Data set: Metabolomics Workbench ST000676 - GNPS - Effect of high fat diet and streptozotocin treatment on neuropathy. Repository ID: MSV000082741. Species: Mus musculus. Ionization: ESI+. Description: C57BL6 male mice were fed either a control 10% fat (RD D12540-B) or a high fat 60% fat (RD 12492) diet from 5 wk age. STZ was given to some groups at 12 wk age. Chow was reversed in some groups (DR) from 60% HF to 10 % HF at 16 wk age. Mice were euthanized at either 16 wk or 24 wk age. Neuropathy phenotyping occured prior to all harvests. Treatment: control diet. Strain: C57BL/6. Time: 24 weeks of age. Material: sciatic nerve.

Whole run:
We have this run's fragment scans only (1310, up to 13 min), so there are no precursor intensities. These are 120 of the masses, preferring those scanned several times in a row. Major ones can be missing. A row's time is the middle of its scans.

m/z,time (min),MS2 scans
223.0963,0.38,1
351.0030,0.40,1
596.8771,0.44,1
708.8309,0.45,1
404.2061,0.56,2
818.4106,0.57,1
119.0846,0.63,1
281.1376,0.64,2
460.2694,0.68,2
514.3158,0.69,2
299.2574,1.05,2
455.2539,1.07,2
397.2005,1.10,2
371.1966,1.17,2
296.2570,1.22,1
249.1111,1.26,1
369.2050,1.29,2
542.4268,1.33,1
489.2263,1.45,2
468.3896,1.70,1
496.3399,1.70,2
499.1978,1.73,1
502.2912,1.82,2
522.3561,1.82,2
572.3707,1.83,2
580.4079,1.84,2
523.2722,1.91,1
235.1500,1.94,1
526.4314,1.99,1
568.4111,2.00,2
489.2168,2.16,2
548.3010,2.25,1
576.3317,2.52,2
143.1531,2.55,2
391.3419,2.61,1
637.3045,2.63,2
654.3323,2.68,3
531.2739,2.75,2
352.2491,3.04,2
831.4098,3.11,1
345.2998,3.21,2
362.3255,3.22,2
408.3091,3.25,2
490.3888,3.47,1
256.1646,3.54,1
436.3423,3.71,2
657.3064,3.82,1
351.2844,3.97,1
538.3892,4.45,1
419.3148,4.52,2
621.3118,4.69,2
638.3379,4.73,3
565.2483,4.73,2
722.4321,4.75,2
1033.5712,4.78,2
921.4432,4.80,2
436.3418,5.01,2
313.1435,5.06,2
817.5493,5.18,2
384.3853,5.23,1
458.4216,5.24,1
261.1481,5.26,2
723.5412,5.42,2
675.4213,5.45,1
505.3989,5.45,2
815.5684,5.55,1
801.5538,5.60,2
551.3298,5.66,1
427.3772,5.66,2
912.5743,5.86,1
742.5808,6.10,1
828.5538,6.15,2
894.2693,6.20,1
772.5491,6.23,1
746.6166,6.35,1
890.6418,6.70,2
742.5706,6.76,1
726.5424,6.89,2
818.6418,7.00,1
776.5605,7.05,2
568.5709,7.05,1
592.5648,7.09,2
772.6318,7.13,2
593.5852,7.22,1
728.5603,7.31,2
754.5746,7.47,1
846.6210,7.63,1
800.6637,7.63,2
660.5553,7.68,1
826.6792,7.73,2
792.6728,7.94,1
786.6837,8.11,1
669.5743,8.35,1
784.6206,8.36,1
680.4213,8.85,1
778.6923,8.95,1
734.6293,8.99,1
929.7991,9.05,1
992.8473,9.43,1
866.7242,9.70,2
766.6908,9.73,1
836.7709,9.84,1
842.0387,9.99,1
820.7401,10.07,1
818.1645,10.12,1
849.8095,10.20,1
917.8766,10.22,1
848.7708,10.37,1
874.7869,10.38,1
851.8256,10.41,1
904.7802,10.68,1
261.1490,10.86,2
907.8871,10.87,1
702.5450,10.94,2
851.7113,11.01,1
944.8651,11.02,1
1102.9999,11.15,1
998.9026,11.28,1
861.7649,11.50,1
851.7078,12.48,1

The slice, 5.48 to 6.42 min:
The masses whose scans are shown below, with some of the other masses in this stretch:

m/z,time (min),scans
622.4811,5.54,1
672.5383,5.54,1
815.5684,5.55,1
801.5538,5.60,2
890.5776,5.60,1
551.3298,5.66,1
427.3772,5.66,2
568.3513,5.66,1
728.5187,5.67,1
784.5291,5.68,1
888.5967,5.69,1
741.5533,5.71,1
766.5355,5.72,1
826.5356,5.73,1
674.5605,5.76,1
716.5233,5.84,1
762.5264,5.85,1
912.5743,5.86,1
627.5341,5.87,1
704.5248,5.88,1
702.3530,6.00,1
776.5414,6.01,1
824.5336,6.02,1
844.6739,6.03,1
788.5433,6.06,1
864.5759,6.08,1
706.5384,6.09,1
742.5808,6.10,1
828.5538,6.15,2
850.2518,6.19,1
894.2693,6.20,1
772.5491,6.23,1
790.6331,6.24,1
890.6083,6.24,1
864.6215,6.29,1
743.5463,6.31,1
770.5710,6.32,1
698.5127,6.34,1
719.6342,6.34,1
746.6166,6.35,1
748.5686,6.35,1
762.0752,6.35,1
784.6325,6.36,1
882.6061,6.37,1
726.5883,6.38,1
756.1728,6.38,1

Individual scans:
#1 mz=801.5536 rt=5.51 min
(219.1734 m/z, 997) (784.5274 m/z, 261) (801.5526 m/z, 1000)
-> Tentatively Irganox 3114, CC(C)(C)c1cc(Cn2c(=O)n(Cc3cc(C(C)(C)C)c(O)c(C(C)(C)C)c3)c(=O)n(Cc3cc(C(C)(C)C)c(O)c(C(C)(C)C)c3)c2=O)cc(C(C)(C)C)c1O (C48H69N3O6, [M+NH4]+). Estimated probability 0.65.
Chance of each structure for C48H69N3O6 [M+NH4]+: Irganox 3114, CC(C)(C)c1cc(Cn2c(=O)n(Cc3cc(C(C)(C)C)c(O)c(C(C)(C)C)c3)c(=O)n(Cc3cc(C(C)(C)C)c(O)c(C(C)(C)C)c3)c2=O)cc(C(C)(C)C)c1O 65%; other 35%
Peak assignments: m/z 219.1734 C15H23O+; m/z 784.5274 C48H70N3O6+; m/z 801.5526 precursor

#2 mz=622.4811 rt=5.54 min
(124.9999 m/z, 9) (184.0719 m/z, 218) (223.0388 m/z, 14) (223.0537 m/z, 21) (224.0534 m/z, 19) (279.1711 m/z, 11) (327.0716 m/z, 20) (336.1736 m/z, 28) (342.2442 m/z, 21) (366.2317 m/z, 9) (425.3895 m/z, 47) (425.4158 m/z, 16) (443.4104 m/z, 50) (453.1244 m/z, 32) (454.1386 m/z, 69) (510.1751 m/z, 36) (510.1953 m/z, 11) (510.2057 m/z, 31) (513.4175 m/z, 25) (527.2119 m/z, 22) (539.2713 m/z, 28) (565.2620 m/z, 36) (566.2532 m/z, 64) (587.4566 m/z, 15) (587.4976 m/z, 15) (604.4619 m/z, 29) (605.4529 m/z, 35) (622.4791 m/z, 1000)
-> Likely the lipid PC O-25:0 (C33H68NO7P, [M+H]+).

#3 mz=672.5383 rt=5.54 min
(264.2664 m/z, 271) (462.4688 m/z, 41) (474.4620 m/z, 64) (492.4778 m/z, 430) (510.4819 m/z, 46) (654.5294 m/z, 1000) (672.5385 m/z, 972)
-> Likely the lipid HexCer 32:1;O2 (C38H73NO8, [M+H]+). Estimated probability 0.79.
Peak assignments: m/z 264.2664 C18H34N+; m/z 474.4620 C32H60NO+; m/z 492.4778 C32H62NO2+; m/z 654.5294 C38H72NO7+; m/z 672.5385 precursor

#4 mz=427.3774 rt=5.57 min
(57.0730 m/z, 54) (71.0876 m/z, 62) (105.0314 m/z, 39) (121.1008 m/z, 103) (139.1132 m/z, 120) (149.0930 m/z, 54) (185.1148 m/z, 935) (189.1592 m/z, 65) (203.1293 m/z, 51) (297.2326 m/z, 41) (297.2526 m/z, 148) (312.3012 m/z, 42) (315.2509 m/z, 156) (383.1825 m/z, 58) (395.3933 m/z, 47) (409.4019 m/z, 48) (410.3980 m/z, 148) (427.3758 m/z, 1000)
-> The ion is C26H51O4+. A better scan would help confirm this.

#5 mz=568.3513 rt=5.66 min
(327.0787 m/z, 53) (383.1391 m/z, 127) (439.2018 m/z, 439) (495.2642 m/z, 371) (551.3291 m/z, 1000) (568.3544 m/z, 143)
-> Likely formula C34H47O4P ([M+NH4]+, ion C34H51NO4P+). Estimated probability 0.90.
Chance of each structure for C34H47O4P [M+NH4]+: bis(2,4-ditert-butylphenyl) phenyl phosphate, CC(C)(C)c1ccc(OP(=O)(Oc2ccccc2)Oc2ccc(C(C)(C)C)cc2C(C)(C)C)c(C(C)(C)C)c1 22%; CC(C)(C)c1ccc(OP(=O)(Oc2ccc(C(C)(C)C)cc2)Oc2ccc(C(C)(C)C)cc2C(C)(C)C)cc1 (in silico) 12%; other 66%
Peak assignments: m/z 327.0787 C18H16O4P+; m/z 383.1391 C22H24O4P+; m/z 439.2018 C26H32O4P+; m/z 495.2642 C30H40O4P+; m/z 551.3291 C34H48O4P+; m/z 568.3544 precursor

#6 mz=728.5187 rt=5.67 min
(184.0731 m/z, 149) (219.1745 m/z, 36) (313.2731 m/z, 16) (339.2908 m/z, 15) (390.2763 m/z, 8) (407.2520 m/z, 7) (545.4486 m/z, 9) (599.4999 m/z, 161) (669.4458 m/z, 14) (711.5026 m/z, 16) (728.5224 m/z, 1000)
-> Best ion formula, uncertain: C40H75NO8P+. Estimated probability 0.65.
Peak assignments: m/z 184.0731 C5H15NO4P+; m/z 219.1745 C15H23O+; m/z 313.2731 C19H37O3+; m/z 407.2520 C20H40O6P+; m/z 599.4999 C39H67O4+; m/z 669.4458 C37H66O8P+; m/z 728.5224 precursor

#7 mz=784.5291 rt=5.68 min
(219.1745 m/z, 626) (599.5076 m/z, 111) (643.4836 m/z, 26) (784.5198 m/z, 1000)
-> Comes out with scan 1, and the two masses fit one molecule, C48H69N3O6, as [M+NH4]+ there and [M+H]+ here. The ion is then C48H70N3O6+.
Peak assignments: m/z 219.1745 C15H23O+; m/z 599.5076 C42H65NO+•; m/z 784.5198 precursor

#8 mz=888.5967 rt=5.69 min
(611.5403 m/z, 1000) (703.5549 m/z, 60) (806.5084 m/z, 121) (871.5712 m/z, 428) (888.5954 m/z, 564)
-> Best ion formula, uncertain: C47H87NO12P+. Estimated probability 0.82. Likely class: Glycerophospholipids.
Peak assignments: m/z 806.5084 C45H75O10P+•; m/z 871.5712 C47H84O12P+; m/z 888.5954 precursor

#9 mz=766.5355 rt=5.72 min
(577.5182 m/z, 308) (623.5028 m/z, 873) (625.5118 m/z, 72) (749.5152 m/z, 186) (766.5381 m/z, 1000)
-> Best ion formula, uncertain: C43H77NO8P+. Estimated probability 0.65.
Peak assignments: m/z 577.5182 C37H69O4+; m/z 766.5381 precursor

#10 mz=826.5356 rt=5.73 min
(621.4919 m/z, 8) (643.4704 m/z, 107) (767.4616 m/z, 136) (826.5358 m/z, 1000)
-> Likely formula C46H78NO8P ([M+Na]+, ion C46H78NNaO8P+). Estimated probability 0.82.
Peak assignments: m/z 767.4616 C43H69NaO8P+; m/z 826.5358 precursor

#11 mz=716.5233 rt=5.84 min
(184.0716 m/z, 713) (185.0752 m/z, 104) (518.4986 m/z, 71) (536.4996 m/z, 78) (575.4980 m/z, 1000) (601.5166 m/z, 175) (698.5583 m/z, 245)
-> The ion is C39H75NO8P+. Estimated probability 0.98. Likely class: Glycerophospholipids.
Peak assignments: m/z 184.0716 C5H15NO4P+; m/z 536.4996 C34H66NO3+; m/z 575.4980 C37H67O4+

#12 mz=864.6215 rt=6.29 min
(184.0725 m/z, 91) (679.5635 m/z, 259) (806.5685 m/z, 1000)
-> Best ion formula, uncertain: C46H88NO11S+. What was isolated is the M+2 isotope of that ion.

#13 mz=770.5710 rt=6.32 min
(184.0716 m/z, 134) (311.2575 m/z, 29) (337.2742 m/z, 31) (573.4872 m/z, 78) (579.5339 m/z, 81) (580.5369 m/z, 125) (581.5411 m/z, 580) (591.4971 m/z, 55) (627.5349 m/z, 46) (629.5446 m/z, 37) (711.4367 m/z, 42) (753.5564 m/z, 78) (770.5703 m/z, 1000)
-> Best ion formula, uncertain: C43H81NO8P+. A better scan would help confirm this. Estimated probability 0.80.
Peak assignments: m/z 184.0716 C5H15NO4P+; m/z 311.2575 C19H35O3+; m/z 337.2742 C21H37O3+; m/z 573.4872 C37H65O4+; m/z 579.5339 C37H71O4+; m/z 591.4971 C37H67O5+; m/z 627.5349 C41H71O4+; m/z 629.5446 C41H73O4+; m/z 770.5703 precursor

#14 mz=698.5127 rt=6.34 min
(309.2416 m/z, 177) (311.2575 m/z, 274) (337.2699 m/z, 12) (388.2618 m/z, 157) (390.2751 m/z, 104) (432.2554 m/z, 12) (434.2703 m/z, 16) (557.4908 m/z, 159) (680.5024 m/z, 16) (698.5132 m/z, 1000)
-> A weak lead: PE O-34:4, C39H72NO7P, [M+H]+. Estimated probability 0.51.
Peak assignments: m/z 309.2416 C19H33O3+; m/z 311.2575 C19H35O3+; m/z 337.2699 C21H37O3+; m/z 388.2618 C20H39NO4P+; m/z 390.2751 C20H41NO4P+; m/z 557.4908 C37H65O3+; m/z 680.5024 C39H71NO6P+; m/z 698.5132 precursor

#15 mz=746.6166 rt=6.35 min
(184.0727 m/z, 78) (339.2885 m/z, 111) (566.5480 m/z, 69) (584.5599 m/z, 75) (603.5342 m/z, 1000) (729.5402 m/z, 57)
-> Formula candidates: C42H84NO9+ 0.59; C41H85N3O6P+ 0.18. The first would be C42H83NO9 as [M+H]+. If C42H84NO9+: assigned product ions: 603.5342 C39H71O4+, 584.5599 C36H74NO4+, 566.5480 C36H72NO3+, 339.2885 C21H39O3+. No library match.

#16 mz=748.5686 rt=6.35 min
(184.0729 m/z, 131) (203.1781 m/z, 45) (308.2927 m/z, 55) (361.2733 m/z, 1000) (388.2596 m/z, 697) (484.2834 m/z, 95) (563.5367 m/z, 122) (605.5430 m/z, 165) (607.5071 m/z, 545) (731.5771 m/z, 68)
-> Formula candidates: C42H79NNaO8+ 0.15. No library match.

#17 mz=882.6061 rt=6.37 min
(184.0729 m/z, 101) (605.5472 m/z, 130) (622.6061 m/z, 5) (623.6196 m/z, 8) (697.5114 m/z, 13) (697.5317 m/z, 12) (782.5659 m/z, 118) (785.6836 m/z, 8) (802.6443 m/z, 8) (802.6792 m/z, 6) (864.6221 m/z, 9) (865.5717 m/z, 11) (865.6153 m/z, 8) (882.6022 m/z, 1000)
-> The ion is C45H89NO13P+. Estimated probability 0.96. Likely class: Glycerophospholipids. A better scan would help confirm this.
Peak assignments: m/z 184.0729 C5H15NO4P+; m/z 605.5472 C39H73O4+; m/z 697.5317 C37H78O9P+; m/z 782.5659 C44H81NO8P+; m/z 865.5717 C45H86O13P+; m/z 882.6022 precursor

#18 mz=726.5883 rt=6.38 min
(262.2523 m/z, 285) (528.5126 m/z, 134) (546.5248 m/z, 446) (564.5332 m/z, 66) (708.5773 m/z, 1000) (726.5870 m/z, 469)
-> A weak lead: HexCer 36:2;O2, C42H79NO8, [M+H]+. Estimated probability 0.63.
Peak assignments: m/z 262.2523 C18H32N+; m/z 528.5126 C36H66NO+; m/z 546.5248 C36H68NO2+; m/z 564.5332 C36H70NO3+; m/z 708.5773 C42H78NO7+; m/z 726.5870 precursor

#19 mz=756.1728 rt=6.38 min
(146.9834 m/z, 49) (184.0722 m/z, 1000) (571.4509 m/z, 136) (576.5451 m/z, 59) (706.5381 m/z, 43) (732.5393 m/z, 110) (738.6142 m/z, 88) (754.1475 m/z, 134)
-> Formula candidates: C42H30NO13+ 0.24. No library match.

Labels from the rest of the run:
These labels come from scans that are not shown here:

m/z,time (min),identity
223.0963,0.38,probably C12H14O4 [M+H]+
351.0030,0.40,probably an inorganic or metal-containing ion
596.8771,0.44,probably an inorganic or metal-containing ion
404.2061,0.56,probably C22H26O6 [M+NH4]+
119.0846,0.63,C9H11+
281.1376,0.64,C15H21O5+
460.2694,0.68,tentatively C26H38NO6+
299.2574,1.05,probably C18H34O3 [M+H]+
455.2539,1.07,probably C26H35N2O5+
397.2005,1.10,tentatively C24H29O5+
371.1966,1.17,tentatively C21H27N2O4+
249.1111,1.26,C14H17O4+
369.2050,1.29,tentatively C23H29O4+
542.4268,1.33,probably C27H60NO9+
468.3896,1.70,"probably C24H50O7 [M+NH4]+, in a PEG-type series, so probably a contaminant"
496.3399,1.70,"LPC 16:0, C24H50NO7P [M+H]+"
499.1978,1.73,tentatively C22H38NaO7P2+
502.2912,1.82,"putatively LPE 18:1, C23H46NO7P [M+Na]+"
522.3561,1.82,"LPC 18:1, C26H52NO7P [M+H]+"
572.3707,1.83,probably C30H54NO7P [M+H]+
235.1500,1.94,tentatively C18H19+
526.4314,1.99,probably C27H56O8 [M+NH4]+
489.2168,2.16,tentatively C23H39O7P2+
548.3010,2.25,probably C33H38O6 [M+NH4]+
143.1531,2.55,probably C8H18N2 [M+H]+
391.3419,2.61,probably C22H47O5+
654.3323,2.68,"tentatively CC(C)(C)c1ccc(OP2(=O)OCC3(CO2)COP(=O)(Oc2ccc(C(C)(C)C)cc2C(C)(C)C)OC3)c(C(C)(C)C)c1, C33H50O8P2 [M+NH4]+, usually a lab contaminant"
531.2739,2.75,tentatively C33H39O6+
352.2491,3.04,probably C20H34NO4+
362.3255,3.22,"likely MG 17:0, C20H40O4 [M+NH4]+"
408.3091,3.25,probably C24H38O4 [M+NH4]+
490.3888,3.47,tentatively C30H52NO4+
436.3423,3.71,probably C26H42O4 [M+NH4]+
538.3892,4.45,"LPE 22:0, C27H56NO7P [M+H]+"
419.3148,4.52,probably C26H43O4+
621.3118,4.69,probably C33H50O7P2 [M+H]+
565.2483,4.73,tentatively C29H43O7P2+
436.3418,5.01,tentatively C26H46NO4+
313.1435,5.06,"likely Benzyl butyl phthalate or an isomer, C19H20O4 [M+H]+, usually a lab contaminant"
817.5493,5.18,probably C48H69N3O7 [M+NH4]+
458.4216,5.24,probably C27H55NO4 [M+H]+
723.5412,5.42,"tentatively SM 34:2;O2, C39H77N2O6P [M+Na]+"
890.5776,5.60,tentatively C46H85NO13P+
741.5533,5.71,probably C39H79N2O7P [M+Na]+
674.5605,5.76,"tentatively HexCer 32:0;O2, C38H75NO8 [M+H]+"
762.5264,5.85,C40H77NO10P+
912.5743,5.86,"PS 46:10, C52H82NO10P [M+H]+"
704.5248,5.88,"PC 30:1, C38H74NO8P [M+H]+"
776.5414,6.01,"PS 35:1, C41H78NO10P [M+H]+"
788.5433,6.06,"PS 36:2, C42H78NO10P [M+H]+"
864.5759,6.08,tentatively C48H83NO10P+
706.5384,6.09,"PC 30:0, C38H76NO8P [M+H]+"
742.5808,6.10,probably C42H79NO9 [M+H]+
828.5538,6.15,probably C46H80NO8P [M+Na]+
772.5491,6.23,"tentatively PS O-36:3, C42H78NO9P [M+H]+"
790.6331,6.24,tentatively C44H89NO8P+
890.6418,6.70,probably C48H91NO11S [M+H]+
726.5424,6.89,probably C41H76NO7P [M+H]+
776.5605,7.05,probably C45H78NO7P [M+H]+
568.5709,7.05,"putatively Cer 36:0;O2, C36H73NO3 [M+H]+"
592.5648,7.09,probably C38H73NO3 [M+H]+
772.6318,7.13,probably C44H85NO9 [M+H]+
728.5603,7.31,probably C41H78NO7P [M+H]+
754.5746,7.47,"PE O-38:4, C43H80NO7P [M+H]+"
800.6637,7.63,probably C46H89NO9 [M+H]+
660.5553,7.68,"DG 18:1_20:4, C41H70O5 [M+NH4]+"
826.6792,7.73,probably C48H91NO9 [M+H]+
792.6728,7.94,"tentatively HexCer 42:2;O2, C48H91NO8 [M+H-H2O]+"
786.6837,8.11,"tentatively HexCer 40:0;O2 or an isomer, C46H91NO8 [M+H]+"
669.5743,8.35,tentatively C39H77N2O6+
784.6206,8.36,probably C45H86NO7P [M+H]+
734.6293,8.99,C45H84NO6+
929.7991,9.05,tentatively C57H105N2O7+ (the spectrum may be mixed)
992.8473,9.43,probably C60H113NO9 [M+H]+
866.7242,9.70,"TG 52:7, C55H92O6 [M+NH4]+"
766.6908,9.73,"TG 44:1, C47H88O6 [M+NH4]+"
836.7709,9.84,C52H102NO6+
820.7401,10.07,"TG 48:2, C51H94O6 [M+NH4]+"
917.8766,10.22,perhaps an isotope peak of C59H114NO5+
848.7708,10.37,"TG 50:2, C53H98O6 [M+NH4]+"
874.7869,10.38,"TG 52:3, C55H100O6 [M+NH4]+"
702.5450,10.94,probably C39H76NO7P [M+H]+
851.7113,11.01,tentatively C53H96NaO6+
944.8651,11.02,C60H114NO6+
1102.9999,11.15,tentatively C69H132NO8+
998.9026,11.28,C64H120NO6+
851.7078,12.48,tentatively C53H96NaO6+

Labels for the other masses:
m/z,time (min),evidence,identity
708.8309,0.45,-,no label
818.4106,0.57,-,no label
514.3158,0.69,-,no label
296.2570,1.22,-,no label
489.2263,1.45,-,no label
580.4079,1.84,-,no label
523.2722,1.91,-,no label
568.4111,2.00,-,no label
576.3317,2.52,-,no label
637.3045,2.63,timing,"probably [M+H]+ of the molecule that gives 654.3323 (C33H50O8P2), usually a lab contaminant"
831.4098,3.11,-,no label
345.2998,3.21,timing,probably [M+H]+ of the molecule that gives 362.3255 (likely MG 17:0)
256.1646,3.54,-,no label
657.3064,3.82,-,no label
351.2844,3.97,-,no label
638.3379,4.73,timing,probably [M+NH4]+ of the molecule that gives 621.3118 (C33H50O7P2)
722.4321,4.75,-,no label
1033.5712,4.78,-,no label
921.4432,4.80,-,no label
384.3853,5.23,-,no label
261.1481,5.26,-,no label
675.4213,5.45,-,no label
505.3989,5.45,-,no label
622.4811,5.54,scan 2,"likely PC O-25:0, C33H68NO7P [M+H]+"
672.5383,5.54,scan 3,"likely HexCer 32:1;O2, C38H73NO8 [M+H]+"
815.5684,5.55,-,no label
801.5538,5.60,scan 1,"tentatively Irganox 3114, C48H69N3O6 [M+NH4]+, usually a lab contaminant"
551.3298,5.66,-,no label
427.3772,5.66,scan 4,probably C26H51O4+
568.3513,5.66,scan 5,probably C34H47O4P [M+NH4]+
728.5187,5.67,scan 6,tentatively C40H75NO8P+
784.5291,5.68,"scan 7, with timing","probably [M+H]+ of the molecule that gives 801.5538 (tentatively Irganox 3114), usually a lab contaminant"
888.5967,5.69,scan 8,tentatively C47H87NO12P+
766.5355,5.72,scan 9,tentatively C43H77NO8P+
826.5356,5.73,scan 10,probably C46H78NO8P [M+Na]+
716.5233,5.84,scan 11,C39H75NO8P+
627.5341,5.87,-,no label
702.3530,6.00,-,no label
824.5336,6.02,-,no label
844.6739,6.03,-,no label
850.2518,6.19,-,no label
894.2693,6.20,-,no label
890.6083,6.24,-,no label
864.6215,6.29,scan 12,perhaps an isotope peak of C46H88NO11S+
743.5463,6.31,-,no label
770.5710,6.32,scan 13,tentatively C43H81NO8P+
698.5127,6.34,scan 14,"tentatively PE O-34:4, C39H72NO7P [M+H]+"
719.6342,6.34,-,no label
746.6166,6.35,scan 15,no label
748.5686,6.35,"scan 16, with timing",probably [M+Na]+ of the molecule that gives 726.5883 (tentatively HexCer 36:2;O2)
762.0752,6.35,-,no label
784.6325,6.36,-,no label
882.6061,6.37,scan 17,probably C45H89NO13P+
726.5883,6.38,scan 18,"tentatively HexCer 36:2;O2, C42H79NO8 [M+H]+"
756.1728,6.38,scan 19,no label
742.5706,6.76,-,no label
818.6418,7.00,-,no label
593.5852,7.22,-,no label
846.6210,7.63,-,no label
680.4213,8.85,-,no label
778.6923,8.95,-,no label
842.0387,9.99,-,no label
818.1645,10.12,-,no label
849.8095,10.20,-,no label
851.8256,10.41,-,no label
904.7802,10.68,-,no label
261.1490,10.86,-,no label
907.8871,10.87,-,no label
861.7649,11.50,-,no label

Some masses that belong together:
- At 2.68 min, 2 masses probably come from one molecule, tentatively CC(C)(C)c1ccc(OP2(=O)OCC3(CO2)COP(=O)(Oc2ccc(C(C)(C)C)cc2C(C)(C)C)OC3)c(C(C)(C)C)c1 (C33H50O8P2), usually a lab contaminant: 654.3323 [M+NH4]+ and 637.3045 [M+H]+.
- At 3.22 min, 2 masses probably come from one molecule, likely MG 17:0 (C20H40O4): 362.3255 [M+NH4]+ and 345.2998 [M+H]+.
- At 4.69 min, 2 masses probably come from one molecule, C33H50O7P2: 621.3118 [M+H]+ and 638.3379 [M+NH4]+.
- At 5.60 min, 2 masses probably come from one molecule, tentatively Irganox 3114 (C48H69N3O6), usually a lab contaminant: 801.5538 [M+NH4]+ and 784.5291 [M+H]+.
- At 6.38 min, 2 masses probably come from one molecule, tentatively HexCer 36:2;O2 (C42H79NO8): 726.5883 [M+H]+ and 748.5686 [M+Na]+.